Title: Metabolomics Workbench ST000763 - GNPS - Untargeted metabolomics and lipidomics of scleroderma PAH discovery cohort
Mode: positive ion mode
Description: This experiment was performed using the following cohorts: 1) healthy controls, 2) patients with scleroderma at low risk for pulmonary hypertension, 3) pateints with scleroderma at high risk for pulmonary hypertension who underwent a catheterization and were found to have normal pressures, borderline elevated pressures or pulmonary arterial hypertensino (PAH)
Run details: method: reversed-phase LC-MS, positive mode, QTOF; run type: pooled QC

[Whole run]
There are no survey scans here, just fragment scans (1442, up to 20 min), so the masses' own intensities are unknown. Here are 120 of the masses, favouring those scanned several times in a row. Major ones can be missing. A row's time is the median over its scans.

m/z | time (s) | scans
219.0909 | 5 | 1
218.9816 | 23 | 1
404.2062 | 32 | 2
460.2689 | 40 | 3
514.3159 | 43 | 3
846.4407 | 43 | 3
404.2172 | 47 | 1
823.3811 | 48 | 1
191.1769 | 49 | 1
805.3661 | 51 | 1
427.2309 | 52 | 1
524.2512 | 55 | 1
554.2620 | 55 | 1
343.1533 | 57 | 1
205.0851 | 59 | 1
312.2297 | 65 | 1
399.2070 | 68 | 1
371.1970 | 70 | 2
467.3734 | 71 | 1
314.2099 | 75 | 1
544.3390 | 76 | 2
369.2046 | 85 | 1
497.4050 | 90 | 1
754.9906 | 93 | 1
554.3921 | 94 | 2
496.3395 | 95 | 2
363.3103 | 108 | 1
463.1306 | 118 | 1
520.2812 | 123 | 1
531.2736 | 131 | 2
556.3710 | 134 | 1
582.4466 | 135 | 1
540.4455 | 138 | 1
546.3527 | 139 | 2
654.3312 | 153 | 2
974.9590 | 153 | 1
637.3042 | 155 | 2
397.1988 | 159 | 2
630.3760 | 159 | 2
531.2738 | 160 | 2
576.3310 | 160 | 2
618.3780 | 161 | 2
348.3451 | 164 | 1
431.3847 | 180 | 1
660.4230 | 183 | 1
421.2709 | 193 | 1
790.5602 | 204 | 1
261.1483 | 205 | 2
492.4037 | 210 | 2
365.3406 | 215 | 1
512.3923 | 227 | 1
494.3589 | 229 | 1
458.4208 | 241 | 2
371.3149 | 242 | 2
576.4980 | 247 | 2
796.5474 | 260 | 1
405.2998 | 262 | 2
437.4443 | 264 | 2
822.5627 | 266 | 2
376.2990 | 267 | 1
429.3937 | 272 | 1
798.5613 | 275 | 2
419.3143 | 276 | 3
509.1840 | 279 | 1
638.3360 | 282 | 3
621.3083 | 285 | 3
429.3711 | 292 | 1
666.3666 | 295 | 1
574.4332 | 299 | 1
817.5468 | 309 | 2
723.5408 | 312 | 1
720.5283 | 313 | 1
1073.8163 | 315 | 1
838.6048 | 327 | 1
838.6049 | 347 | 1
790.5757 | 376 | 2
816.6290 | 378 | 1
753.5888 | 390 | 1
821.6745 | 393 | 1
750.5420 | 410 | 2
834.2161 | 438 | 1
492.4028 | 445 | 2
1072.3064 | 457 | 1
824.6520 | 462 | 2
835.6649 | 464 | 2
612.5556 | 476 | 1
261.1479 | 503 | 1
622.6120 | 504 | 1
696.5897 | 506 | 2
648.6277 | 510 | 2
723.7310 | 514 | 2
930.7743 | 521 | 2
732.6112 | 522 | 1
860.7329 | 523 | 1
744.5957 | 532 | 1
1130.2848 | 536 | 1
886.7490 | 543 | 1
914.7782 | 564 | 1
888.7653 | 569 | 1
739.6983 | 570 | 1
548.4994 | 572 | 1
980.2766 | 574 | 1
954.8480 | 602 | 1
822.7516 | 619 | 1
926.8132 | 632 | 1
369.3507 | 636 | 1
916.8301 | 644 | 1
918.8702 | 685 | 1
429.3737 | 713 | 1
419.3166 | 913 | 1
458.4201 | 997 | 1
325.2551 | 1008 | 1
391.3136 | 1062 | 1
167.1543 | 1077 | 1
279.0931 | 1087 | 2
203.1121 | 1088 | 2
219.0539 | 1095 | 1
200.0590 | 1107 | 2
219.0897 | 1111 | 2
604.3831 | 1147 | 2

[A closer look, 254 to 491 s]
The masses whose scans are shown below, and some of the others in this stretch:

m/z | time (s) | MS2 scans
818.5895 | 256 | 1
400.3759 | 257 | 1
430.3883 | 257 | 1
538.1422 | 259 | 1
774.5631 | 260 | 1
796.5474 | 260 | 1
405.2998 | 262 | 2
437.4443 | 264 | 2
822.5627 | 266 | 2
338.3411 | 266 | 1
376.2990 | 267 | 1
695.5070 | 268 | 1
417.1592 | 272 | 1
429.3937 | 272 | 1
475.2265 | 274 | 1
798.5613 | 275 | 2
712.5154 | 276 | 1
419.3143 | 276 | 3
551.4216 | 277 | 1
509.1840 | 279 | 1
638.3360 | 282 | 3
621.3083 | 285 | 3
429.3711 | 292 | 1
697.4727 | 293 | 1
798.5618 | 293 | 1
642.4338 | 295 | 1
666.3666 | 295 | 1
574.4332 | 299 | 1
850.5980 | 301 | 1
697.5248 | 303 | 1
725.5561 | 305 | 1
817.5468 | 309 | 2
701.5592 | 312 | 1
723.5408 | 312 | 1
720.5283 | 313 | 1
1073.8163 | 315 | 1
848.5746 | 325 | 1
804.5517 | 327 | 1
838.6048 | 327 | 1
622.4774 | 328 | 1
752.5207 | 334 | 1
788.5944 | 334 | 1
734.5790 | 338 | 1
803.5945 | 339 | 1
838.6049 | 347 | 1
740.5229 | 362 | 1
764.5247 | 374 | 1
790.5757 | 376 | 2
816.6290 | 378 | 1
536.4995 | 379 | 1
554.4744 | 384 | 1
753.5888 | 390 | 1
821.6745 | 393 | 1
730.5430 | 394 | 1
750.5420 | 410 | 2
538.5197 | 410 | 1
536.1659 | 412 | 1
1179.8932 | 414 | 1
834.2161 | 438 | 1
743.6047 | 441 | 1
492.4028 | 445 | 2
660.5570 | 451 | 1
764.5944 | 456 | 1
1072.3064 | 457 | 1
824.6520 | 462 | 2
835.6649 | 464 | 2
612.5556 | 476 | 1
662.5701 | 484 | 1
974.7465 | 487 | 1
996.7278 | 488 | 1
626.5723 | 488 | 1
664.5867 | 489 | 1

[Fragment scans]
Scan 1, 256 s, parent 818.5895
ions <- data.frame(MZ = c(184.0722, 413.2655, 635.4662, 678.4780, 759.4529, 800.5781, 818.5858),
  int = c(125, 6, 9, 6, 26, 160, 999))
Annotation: Ion C44H85NO10P+, likely [M+H]+ of C44H84NO10P; structure open. Likely class: Glycerophospholipids. This scan alone may not settle the call.
Fragment ions:
818.5858 C44H85NO10P+ (precursor)
800.5781 C44H83NO9P+ (loss of H2O)
635.4662 C34H68O8P+

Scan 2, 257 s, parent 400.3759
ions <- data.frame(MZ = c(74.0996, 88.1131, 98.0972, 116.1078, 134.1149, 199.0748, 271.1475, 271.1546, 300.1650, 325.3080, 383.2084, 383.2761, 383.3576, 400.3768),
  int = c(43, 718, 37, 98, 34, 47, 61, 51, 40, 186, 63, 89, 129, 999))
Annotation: Ion C24H50NO3+, likely [M+H]+ of C24H49NO3; structure open. Likely class: Fatty Acyls.
Fragment ions:
400.3768 C24H50NO3+ (precursor)
116.1078 C6H14NO+
98.0972 C6H12N+
88.1131 C5H14N+
Structure candidates for C24H49NO3 [M+H]+, most likely first:
N,N-bis(3-hydroxypropyl)octadecanamide, CCCCCCCCCCCCCCCCCC(=O)N(CCCO)CCCO (10%)
N,N-bis(2-hydroxypropyl)octadecanamide, CCCCCCCCCCCCCCCCCC(=O)N(CC(C)O)CC(C)O (4%)
none of these (86%)

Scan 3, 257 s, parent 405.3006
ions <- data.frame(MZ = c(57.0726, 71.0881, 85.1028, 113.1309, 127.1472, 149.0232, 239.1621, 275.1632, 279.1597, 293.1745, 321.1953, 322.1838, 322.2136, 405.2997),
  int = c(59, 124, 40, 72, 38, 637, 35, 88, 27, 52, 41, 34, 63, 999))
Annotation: Ion C25H41O4+, likely [M+H]+ of C25H40O4; structure open. Likely class: Benzene and substituted derivatives. This scan alone may not settle the call.
Fragment ions:
405.2997 C25H41O4+ (precursor)
293.1745 C17H25O4+
279.1597 C16H23O4+
275.1632 C17H23O3+
149.0232 C8H5O3+
Structure candidates for C25H40O4 [M+H]+, most likely first:
CC(C)CCCCCCOC(=O)c1ccccc1C(=O)OCCCCCC(C)C (12%)
2-O-nonyl 1-O-octyl benzene-1,2-dicarboxylate, CCCCCCCCCOC(=O)c1ccccc1C(=O)OCCCCCCCC (5%)
2-O-nonan-2-yl 1-O-octyl benzene-1,2-dicarboxylate, CCCCCCCCOC(=O)c1ccccc1C(=O)OC(C)CCCCCCC (4%)
2-O-(6-methylheptyl) 1-O-nonyl benzene-1,2-dicarboxylate, CCCCCCCCCOC(=O)c1ccccc1C(=O)OCCCCCC(C)C (4%)
none of these (75%)

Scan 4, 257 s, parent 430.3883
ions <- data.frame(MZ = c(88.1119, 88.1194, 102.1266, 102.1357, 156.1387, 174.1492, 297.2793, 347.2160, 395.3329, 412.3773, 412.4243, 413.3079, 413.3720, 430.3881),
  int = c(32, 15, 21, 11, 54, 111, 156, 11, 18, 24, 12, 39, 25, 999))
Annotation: Ion formula probably C25H52NO4+. This scan alone may not settle the call.
Fragment ions:
430.3881 C25H52NO4+ (precursor)
412.3773 C25H50NO3+ (loss of H2O)
297.2793 C19H37O2+
174.1492 C9H20NO2+
156.1387 C9H18NO+
88.1119 C5H14N+

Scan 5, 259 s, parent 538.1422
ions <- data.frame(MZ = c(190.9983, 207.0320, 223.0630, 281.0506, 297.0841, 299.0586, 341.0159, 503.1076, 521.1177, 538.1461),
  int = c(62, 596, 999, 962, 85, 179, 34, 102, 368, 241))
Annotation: Losses from the precursor: NH3 to 521.1177, H2O + NH3 to 503.1076.

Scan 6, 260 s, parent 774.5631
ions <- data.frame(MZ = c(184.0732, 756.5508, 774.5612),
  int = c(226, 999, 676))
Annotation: Probably PC 34:2;O, C42H80NO9P, as [M+H]+.
Fragment ions:
774.5612 C42H81NO9P+ (precursor)
756.5508 C42H79NO8P+ (loss of H2O)
184.0732 C5H15NO4P+

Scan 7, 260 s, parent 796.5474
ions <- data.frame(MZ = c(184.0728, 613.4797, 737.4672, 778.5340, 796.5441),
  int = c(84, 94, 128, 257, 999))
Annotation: Comes out with scan 6, and together they fit one molecule, C42H80NO9P, as [M+H]+ there and [M+Na]+ here. Tentatively the lipid PC 34:2;O (C42H80NO9P, [M+Na]+). This ion alone may not settle the call.
Fragment ions:
796.5441 C42H80NNaO9P+ (precursor)
778.5340 C42H78NNaO8P+ (loss of H2O)

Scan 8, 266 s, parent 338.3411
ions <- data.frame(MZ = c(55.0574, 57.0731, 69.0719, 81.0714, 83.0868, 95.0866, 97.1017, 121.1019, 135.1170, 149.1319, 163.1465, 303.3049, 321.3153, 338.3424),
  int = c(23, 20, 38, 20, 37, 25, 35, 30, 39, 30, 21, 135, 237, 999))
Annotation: The ion is C22H44NO+. Likely class: Fatty Acyls.
Fragment ions:
338.3424 C22H44NO+ (precursor)
321.3153 C22H41O+ (loss of NH3)
303.3049 C22H39+ (loss of H2O + NH3)
149.1319 C11H17+
135.1170 C10H15+
121.1019 C9H13+
97.1017 C7H13+
95.0866 C7H11+

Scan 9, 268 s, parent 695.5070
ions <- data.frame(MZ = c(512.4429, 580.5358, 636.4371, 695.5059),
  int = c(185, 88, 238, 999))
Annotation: Lipid SM 32:2;O2 (C37H73N2O6P, [M+Na]+); chains and positions are not fixed.
Fragment ions:
695.5059 C37H73N2NaO6P+ (precursor)
636.4371 C34H64NNaO6P+ (loss of C3H9N)
512.4429 C32H59NNaO2+

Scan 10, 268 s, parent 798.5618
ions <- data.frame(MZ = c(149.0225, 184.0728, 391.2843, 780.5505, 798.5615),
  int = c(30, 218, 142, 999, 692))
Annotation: Ion C44H81NO9P+, likely [M+H]+ of C44H80NO9P; structure open. Likely class: Glycerophospholipids.
Fragment ions:
798.5615 C44H81NO9P+ (precursor)
780.5505 C44H79NO8P+ (loss of H2O)
391.2843 C24H39O4+
184.0728 C5H15NO4P+

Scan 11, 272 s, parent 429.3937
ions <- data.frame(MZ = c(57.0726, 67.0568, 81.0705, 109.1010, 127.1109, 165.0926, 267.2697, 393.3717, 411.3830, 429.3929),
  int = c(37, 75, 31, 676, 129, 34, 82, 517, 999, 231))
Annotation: Ion C26H53O4+, likely [M+H]+ of C26H52O4; structure open. Likely class: Fatty Acyls.
Fragment ions:
429.3929 C26H53O4+ (precursor)
411.3830 C26H51O3+ (loss of H2O)
393.3717 C26H49O2+ (loss of 2 H2O)
267.2697 C18H35O+
127.1109 C8H15O+
109.1010 C8H13+

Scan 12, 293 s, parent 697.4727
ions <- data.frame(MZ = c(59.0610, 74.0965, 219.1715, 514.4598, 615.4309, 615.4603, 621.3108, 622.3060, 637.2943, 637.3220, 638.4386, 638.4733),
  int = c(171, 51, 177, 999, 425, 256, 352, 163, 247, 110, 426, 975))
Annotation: Fragments with one fitting formula: 74.0965 C4H12N+, 59.0610 C2H7N2+.

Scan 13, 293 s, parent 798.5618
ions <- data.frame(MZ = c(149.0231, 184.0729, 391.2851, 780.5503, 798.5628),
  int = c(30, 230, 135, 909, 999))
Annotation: Ion C44H81NO9P+, likely [M+H]+ of C44H80NO9P; structure open. Likely class: Glycerophospholipids.
Fragment ions:
798.5628 C44H81NO9P+ (precursor)
780.5503 C44H79NO8P+ (loss of H2O)
391.2851 C24H39O4+
184.0729 C5H15NO4P+

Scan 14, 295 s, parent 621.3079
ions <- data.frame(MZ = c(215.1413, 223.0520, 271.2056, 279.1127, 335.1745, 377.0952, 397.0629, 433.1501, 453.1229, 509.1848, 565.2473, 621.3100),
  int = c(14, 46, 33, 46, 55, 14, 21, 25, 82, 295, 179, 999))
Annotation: Ion C33H51O7P2+, likely [M+H]+ of C33H50O7P2; structure open. Likely class: Benzene and substituted derivatives.
Fragment ions:
621.3100 C33H51O7P2+ (precursor)
565.2473 C29H43O7P2+ (loss of C4H8)
509.1848 C25H35O7P2+
453.1229 C21H27O7P2+
397.0629 C17H19O7P2+
335.1745 C12H33O6P2+
279.1127 C8H25O6P2+
271.2056 C19H27O+
223.0520 C11H12O3P+

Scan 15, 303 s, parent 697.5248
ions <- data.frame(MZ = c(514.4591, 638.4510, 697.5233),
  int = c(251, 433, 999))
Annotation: Lipid SM 32:1;O2 (C37H75N2O6P, [M+Na]+); chains and positions are not fixed.
Fragment ions:
697.5233 C37H75N2NaO6P+ (precursor)
638.4510 C34H66NNaO6P+ (loss of C3H9N)
514.4591 C32H61NNaO2+

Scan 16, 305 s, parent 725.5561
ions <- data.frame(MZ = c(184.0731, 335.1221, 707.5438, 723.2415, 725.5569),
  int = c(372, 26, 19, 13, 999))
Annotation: Lipid SM 36:4;O2 (C41H77N2O6P, [M+H]+); chains and positions are not fixed.
Fragment ions:
725.5569 C41H78N2O6P+ (precursor)
184.0731 C5H15NO4P+

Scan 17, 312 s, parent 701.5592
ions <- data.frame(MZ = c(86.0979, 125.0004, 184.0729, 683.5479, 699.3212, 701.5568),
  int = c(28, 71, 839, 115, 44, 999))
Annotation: SM 34:2;O2, C39H77N2O6P, [M+H]+; sphingomyelin by its class-specific fragments.
Fragment ions:
701.5568 C39H78N2O6P+ (precursor)
683.5479 C39H76N2O5P+ (loss of H2O)
184.0729 C5H15NO4P+
125.0004 C2H6O4P+

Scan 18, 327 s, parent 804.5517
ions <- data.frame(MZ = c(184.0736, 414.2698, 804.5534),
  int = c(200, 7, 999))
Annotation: Lipid PC 38:7 (C46H78NO8P, [M+H]+); chains and positions are not fixed.
Fragment ions:
804.5534 C46H79NO8P+ (precursor)
184.0736 C5H15NO4P+

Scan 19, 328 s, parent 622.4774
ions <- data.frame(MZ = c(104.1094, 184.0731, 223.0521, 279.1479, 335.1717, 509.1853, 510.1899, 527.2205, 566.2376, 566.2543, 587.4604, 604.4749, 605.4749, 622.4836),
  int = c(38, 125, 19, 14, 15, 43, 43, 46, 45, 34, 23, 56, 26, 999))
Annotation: Ion formula probably C33H69NO7P+.

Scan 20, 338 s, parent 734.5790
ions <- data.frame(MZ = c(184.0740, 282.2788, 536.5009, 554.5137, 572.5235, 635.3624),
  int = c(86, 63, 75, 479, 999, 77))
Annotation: Ion C40H80NO10+, likely [M+H]+ of C40H79NO10; structure open. Likely class: Sphingolipids.
Fragment ions:
572.5235 C34H70NO5+
554.5137 C34H68NO4+
282.2788 C18H36NO+

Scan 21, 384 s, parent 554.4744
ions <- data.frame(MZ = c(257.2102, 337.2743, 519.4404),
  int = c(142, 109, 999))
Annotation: Ion C33H64NO5+, likely [M+NH4]+ of C33H60O5; structure open. Likely class: Glycerolipids.
Fragment ions:
519.4404 C33H59O4+ (loss of H2O + NH3)
337.2743 C21H37O3+
257.2102 C15H29O3+

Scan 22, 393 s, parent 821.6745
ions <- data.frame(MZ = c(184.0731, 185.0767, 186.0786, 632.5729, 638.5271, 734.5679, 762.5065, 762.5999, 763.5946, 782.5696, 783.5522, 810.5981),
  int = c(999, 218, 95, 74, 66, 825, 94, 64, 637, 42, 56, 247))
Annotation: The ion is C45H94N2O8P+.
Fragment ions:
763.5946 C41H84N2O8P+ (loss of C4H10)
762.5999 C42H85NO8P+ (loss of C3H9N)
734.5679 C40H81NO8P+ (loss of C5H13N)
632.5729 C37H79NO4P+
184.0731 C5H15NO4P+

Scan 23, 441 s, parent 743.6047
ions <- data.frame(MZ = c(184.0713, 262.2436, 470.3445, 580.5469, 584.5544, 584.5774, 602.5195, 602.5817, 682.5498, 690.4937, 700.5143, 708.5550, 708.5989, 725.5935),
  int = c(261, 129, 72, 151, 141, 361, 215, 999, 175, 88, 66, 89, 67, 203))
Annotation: The ion is C42H84N2O6P+. Likely class: Organic phosphoric acids and derivatives.
Fragment ions:
725.5935 C42H82N2O5P+ (loss of H2O)
584.5774 C40H74NO+
580.5469 C40H70NO+

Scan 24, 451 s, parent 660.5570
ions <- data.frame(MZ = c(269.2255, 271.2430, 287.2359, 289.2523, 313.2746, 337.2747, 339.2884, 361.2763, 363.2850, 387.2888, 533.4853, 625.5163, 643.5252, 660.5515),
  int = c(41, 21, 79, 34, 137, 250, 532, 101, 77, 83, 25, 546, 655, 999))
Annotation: Lipid: DG 38:5 (C41H70O5, [M+NH4]+).
Fragment ions:
660.5515 C41H74NO5+ (precursor)
625.5163 C41H69O4+ (loss of H2O + NH3)
387.2888 C25H39O3+
339.2884 C21H39O3+
337.2747 C21H37O3+
313.2746 C19H37O3+
289.2523 C20H33O+
287.2359 C20H31O+
269.2255 C20H29+

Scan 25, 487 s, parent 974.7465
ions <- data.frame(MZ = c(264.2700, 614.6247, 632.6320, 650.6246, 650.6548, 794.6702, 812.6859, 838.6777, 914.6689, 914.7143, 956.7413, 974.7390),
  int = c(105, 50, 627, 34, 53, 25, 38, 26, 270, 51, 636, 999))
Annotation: Formula only (level 4): C54H103NO13, [M+H]+.
Fragment ions:
956.7413 C54H102NO12+ (loss of H2O)
914.6689 C51H94O13+•
838.6777 C49H92NO9+
632.6320 C42H82NO2+
614.6247 C42H80NO+
264.2700 C18H34N+

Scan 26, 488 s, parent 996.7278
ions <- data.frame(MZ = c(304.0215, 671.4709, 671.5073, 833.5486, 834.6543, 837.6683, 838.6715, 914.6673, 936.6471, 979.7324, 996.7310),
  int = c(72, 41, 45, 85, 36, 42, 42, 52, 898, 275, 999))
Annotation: Appears at about the same time as scan 25, and together they fit one molecule, C54H103NO13, as [M+H]+ there and [M+Na]+ here. Lipid Hex2Cer 42:1;O2 (C54H103NO13, [M+Na]+); chains and positions are not fixed. This ion alone may not settle the call.
Fragment ions:
996.7310 C54H103NNaO13+ (precursor)
979.7324 C54H102NNaO12+•
838.6715 C47H93NNaO9+
837.6683 C46H93O12+

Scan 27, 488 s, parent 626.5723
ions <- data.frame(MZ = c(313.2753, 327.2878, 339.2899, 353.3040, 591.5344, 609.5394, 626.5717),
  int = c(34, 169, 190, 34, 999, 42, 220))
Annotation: Ion C38H76NO5+, likely [M+NH4]+ of C38H72O5; structure open. Likely class: Glycerolipids.
Fragment ions:
626.5717 C38H76NO5+ (precursor)
591.5344 C38H71O4+ (loss of H2O + NH3)
339.2899 C21H39O3+
327.2878 C20H39O3+

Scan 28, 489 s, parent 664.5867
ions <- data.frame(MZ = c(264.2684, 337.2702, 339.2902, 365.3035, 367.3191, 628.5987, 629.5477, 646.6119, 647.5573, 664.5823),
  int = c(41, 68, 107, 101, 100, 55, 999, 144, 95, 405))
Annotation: Ion formula probably C41H78NO5+.
Fragment ions:
664.5823 C41H78NO5+ (precursor)
629.5477 C41H73O4+ (loss of H2O + NH3)
367.3191 C23H43O3+
365.3035 C23H41O3+
339.2902 C21H39O3+
264.2684 C18H34N+

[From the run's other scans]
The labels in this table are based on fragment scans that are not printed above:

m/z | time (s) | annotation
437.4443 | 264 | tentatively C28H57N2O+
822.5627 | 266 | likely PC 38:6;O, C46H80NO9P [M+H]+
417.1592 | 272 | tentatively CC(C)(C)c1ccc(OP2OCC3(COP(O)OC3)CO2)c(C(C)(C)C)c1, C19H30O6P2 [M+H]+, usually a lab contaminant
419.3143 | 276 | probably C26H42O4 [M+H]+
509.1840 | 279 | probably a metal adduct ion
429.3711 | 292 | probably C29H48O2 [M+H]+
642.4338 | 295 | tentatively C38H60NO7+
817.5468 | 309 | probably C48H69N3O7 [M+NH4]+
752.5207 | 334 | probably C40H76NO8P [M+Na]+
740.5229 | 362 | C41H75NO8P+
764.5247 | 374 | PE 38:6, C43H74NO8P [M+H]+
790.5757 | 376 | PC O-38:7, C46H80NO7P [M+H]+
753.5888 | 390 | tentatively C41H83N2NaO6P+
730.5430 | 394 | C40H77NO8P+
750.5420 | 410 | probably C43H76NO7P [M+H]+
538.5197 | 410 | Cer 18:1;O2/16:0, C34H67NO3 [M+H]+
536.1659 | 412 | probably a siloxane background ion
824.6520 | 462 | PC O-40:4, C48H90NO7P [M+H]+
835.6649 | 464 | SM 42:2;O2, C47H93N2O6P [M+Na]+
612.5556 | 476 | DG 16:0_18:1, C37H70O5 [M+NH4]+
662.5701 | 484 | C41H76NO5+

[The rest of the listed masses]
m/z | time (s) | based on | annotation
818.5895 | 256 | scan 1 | probably C44H84NO10P [M+H]+
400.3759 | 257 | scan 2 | probably C24H49NO3 [M+H]+
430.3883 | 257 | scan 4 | tentatively C25H52NO4+
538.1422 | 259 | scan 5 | no label
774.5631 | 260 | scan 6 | likely PC 34:2;O, C42H80NO9P [M+H]+
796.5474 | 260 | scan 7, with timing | probably [M+Na]+ of the molecule that gives 774.5631 (likely PC 34:2;O)
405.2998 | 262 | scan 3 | probably C25H40O4 [M+H]+
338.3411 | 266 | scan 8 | C22H44NO+
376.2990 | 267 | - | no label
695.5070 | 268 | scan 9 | SM 32:2;O2, C37H73N2O6P [M+Na]+
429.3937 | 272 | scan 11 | probably C26H52O4 [M+H]+
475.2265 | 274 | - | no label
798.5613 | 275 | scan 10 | probably C44H80NO9P [M+H]+
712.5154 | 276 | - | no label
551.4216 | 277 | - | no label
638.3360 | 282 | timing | probably [M+NH4]+ of the molecule that gives 621.3083 (C33H50O7P2)
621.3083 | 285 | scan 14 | probably C33H50O7P2 [M+H]+
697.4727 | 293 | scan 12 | no label
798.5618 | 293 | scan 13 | probably C44H80NO9P [M+H]+
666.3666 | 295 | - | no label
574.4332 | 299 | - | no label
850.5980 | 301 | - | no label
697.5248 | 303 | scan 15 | SM 32:1;O2, C37H75N2O6P [M+Na]+
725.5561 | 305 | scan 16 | SM 36:4;O2, C41H77N2O6P [M+H]+
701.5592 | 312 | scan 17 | SM 34:2;O2, C39H77N2O6P [M+H]+
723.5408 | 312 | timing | probably [M+Na]+ of the molecule that gives 701.5592 (SM 34:2;O2)
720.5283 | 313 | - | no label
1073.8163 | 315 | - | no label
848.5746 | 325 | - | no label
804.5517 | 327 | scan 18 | PC 38:7, C46H78NO8P [M+H]+
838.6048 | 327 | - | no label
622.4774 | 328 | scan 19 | tentatively C33H69NO7P+
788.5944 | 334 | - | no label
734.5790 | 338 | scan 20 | probably C40H79NO10 [M+H]+
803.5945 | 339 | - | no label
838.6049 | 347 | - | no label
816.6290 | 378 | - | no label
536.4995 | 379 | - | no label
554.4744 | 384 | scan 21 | probably C33H60O5 [M+NH4]+
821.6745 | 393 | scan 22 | C45H94N2O8P+
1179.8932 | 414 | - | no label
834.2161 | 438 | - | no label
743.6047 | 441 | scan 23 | C42H84N2O6P+
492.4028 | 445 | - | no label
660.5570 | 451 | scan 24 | DG 38:5, C41H70O5 [M+NH4]+
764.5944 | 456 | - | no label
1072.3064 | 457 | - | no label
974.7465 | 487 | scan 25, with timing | probably [M+H]+ of the molecule that gives 996.7278 (likely Hex2Cer 42:1;O2)
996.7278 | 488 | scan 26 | likely Hex2Cer 42:1;O2, C54H103NO13 [M+Na]+
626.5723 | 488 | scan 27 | probably C38H72O5 [M+NH4]+
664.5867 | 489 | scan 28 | tentatively C41H78NO5+

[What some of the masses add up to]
- At 260 s, 2 masses probably come from one molecule, likely PC 34:2;O (C42H80NO9P): 774.5631 [M+H]+ and 796.5474 [M+Na]+.
- At 285 s, 2 masses probably come from one molecule, C33H50O7P2: 621.3083 [M+H]+ and 638.3360 [M+NH4]+.
- At 312 s, 2 masses probably come from one molecule, SM 34:2;O2 (C39H77N2O6P): 701.5592 [M+H]+ and 723.5408 [M+Na]+.
- At 488 s, 2 masses probably come from one molecule, likely Hex2Cer 42:1;O2 (C54H103NO13): 996.7278 [M+Na]+ and 974.7465 [M+H]+.